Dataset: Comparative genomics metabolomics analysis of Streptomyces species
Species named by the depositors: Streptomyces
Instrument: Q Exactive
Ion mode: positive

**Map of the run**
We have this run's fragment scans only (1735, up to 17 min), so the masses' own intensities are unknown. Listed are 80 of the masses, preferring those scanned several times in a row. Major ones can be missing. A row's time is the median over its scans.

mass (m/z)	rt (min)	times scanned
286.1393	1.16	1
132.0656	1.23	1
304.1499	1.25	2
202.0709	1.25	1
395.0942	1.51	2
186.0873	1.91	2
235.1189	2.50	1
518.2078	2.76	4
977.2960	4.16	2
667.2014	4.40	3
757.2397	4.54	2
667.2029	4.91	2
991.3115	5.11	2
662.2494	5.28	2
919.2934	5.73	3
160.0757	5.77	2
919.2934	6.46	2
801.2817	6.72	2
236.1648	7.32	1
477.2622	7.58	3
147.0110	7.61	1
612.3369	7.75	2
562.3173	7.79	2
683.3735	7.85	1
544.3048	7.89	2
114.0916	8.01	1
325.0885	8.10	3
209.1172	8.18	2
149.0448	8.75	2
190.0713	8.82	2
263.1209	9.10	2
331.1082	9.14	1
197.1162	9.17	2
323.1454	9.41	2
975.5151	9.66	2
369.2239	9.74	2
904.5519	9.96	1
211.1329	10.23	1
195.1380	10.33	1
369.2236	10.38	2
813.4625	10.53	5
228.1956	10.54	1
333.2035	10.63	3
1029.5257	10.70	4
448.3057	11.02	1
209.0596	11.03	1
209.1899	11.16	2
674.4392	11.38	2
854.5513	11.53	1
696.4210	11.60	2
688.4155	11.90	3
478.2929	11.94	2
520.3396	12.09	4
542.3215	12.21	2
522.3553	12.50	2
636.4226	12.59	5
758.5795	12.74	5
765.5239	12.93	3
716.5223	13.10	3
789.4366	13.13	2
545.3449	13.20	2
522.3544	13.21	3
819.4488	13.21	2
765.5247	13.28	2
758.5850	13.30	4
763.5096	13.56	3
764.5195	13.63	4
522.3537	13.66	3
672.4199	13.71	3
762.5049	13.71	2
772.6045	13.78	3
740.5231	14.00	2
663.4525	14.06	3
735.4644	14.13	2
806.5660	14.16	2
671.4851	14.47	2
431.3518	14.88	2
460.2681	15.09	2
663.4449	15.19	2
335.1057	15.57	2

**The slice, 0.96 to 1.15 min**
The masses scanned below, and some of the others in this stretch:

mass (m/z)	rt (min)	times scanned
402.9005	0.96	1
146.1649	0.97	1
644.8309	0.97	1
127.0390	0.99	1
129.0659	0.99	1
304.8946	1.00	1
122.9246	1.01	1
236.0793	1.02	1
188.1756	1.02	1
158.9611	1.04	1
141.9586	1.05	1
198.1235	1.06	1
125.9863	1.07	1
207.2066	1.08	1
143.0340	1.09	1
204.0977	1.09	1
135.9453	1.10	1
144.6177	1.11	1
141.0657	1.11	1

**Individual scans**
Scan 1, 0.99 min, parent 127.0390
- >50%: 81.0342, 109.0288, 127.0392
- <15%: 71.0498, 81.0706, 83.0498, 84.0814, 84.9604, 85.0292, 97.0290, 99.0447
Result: Neutral losses: H2O to 109.0288, CH2O2 to 81.0342. Low-mass fragments fit 109.0288 C6H5O2+, 99.0447 C5H7O2+, 81.0342 C5H5O+. No confident formula. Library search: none.

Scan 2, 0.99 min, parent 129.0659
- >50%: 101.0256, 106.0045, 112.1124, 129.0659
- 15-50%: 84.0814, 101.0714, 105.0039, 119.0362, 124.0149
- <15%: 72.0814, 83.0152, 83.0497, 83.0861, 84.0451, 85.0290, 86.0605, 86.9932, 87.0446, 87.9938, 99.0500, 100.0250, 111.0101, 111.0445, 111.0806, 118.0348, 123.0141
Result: Tentative composition C5H9N2O2+. Much of the strong signal is not assigned to this ion.

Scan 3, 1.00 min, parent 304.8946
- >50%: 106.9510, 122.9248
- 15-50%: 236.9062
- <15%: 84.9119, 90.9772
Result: Reads as inorganic or metal-containing ion. (p = 0.80)

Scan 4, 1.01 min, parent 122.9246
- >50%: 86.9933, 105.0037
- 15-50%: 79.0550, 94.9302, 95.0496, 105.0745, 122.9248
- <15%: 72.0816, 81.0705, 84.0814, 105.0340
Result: Neutral losses: CO to 94.9302. No confident formula. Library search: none.

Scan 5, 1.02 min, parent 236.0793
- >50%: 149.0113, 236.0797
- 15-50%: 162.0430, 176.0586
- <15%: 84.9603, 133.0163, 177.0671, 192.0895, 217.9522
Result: Composition C9H15KN3O2+; not identified further. Another ion of the same compound would help confirm this. (p = 0.92).
Assigned peaks:
- 133.0163: C5H6KN2+
- 149.0113: C5H6KN2O+
- 162.0430: C6H9KN3+
- 176.0586: C7H11KN3+
- 192.0895: C8H15KN3+
- 236.0797: C9H15KN3O2+ (precursor)

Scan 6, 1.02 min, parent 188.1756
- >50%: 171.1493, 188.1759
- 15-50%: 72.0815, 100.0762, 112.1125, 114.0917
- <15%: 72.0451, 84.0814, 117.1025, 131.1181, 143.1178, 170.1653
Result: [M+H]+, C9H21N3O, CC(O)=NCCCCNCCCN, N8-Acetylspermidine [level 2] Ambiguous: N1-Acetylspermidine (CC(=O)NCCCNCCCCN) fits too. Compound class: Carboximidic acids and derivatives.
Assigned peaks:
- 72.0451: C3H6NO+
- 72.0815: C4H10N+
- 84.0814: C5H10N+
- 100.0762: C5H10NO+
- 112.1125: C7H14N+
- 114.0917: C6H12NO+
- 131.1181: C6H15N2O+
- 143.1178: C7H15N2O+
- 170.1653: C9H20N3+
- 171.1493: C9H19N2O+
- 188.1759: C9H22N3O+ (precursor)

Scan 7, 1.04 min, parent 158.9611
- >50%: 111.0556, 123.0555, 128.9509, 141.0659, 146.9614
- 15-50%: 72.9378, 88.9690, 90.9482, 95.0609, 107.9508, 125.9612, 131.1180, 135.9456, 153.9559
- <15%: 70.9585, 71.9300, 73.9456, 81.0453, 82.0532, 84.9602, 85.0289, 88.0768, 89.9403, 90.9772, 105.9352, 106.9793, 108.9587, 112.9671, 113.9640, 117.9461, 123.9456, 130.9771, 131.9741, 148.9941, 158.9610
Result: Reads as inorganic or metal-containing ion. This scan alone may not settle the call. (p = 0.78)

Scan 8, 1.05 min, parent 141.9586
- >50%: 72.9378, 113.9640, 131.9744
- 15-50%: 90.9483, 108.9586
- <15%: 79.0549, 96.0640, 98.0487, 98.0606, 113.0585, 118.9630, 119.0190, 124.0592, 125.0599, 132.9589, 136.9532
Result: Reads as inorganic or metal-containing ion. (p = 0.80)

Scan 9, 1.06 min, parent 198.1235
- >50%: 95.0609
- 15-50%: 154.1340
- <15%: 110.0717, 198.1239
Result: Composition C9H16N3O2+; not identified further. (p = 0.98).
Candidates for C9H15N3O2 [M+H]+, with the chance of each:
- Hercynine, C[N+](C)(C)C(Cc1cnc[nH]1)C(=O)[O-] 0.36
- CC(CC(=O)O)NCCc1c[nH]cn1 0.03
- none of these 0.61
Assigned peaks:
- 95.0609: C5H7N2+
- 110.0717: C5H8N3+
- 154.1340: C8H16N3+
- 198.1239: C9H16N3O2+ (precursor)

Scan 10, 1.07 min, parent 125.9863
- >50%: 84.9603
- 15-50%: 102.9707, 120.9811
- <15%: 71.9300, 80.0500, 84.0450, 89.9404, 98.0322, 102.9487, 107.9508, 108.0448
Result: Probably not a sample metabolite as such: calcium adduct ion, CaC3H4NO2+. (p = 0.65)

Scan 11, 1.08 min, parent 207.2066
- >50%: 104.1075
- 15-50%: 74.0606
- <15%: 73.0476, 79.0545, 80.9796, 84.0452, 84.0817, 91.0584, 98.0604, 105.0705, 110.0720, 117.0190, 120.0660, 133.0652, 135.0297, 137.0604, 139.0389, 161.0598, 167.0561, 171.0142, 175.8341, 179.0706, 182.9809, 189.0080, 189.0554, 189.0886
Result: The ion at 104.1075 would be the monomer if this is a proton-bound dimer. Low-mass fragments fit 104.1075 C5H14NO+. No confident formula. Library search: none.

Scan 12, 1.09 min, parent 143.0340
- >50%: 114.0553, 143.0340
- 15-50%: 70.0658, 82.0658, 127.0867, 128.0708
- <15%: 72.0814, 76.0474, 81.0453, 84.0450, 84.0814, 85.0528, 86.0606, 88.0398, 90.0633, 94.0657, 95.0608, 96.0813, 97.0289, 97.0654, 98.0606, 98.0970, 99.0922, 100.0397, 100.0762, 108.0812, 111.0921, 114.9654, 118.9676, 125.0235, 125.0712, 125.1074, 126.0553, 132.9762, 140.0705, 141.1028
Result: Neutral losses: H2O to 125.0235, CH2O2 to 97.0289. Low-mass fragments fit 125.0235 C6H5O3+, 97.0289 C5H5O2+. No confident formula. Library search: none.

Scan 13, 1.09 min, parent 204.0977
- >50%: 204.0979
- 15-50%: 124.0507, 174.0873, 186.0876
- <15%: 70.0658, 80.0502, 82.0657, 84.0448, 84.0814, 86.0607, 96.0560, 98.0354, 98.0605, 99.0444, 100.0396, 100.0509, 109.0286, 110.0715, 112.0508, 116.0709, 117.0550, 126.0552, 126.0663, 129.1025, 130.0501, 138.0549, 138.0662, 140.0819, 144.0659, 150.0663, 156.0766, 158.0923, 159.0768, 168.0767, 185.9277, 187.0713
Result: Composition C7H14N3O4+; not identified further. (p = 0.99).
Assigned peaks:
- 70.0658: C4H8N+
- 80.0502: C5H6N+
- 82.0657: C5H8N+
- 84.0448: C4H6NO+
- 84.0814: C5H10N+
- 86.0607: C4H8NO+
- 96.0560: C4H6N3+
- 98.0354: C3H4N3O+
- 98.0605: C5H8NO+
- 99.0444: C5H7O2+
- 100.0396: C4H6NO2+
- 100.0509: C3H6N3O+
- 109.0286: C6H5O2+
- 110.0715: C5H8N3+
- 112.0508: C4H6N3O+
- 116.0709: C5H10NO2+
- 117.0550: C5H9O3+
- 124.0507: C5H6N3O+
- 126.0663: C5H8N3O+
- 129.1025: C6H13N2O+
- 130.0501: C5H8NO3+
- 138.0662: C6H8N3O+
- 140.0819: C6H10N3O+
- 144.0659: C6H10NO3+
- 150.0663: C7H8N3O+
- 156.0766: C6H10N3O2+
- 158.0923: C6H12N3O2+
- 159.0768: C6H11N2O3+
- 168.0767: C7H10N3O2+
- 174.0873: C6H12N3O3+
- 186.0876: C7H12N3O3+
- 187.0713: C7H11N2O4+
- 204.0979: C7H14N3O4+ (precursor)

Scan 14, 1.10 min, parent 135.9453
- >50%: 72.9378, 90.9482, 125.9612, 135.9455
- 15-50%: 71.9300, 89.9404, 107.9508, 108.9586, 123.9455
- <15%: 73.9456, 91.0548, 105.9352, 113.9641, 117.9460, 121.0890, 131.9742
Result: Reads as inorganic or metal-containing ion. (p = 0.80)

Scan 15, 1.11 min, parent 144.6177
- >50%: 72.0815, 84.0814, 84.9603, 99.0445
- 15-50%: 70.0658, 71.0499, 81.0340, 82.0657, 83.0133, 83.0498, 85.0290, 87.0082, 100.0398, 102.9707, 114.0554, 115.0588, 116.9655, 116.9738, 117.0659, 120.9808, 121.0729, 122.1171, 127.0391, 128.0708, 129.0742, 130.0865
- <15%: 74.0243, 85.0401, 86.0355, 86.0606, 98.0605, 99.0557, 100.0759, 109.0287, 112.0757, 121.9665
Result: No confident formula. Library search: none.

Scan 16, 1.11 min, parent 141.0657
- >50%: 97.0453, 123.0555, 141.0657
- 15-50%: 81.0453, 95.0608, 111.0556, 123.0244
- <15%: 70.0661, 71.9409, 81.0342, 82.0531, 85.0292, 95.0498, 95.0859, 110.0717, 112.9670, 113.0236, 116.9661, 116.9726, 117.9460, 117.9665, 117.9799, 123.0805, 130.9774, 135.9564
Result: C6H9N2O2+; most likely C6H8N2O2 as [M+H]+. No structure assigned. (p = 0.91).
Candidates for C6H8N2O2 [M+H]+, with the chance of each:
- imidazole propionate, O=C(O)CCc1c[nH]cn1 0.26
- none of these 0.74
Assigned peaks:
- 81.0453: C4H5N2+
- 95.0608: C5H7N2+
- 111.0556: C5H7N2O+
- 123.0555: C6H7N2O+
- 141.0657: C6H9N2O2+ (precursor)

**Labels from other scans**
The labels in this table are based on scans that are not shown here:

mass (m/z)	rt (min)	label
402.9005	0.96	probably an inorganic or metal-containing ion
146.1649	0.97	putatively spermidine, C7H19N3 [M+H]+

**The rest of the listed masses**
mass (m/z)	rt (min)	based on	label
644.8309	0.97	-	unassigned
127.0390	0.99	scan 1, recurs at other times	unassigned (perhaps background, or a peak's tail)
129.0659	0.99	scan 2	tentatively C5H9N2O2+ (the spectrum may be mixed)
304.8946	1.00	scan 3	probably an inorganic or metal-containing ion
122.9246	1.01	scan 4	unassigned
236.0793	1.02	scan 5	probably C9H15KN3O2+
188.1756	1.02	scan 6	putatively N8-Acetylspermidine or an isomer, C9H21N3O [M+H]+
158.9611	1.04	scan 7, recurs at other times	probably an inorganic or metal-containing ion (perhaps background, or a peak's tail)
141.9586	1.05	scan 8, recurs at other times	probably an inorganic or metal-containing ion (perhaps background, or a peak's tail)
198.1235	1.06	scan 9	C9H16N3O2+
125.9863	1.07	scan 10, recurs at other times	probably a calcium adduct ion (perhaps background, or a peak's tail)
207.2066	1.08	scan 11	unassigned
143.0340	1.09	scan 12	unassigned
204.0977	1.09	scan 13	C7H14N3O4+
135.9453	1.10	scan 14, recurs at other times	probably an inorganic or metal-containing ion (perhaps background, or a peak's tail)
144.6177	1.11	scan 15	unassigned
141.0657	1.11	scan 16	probably C6H8N2O2 [M+H]+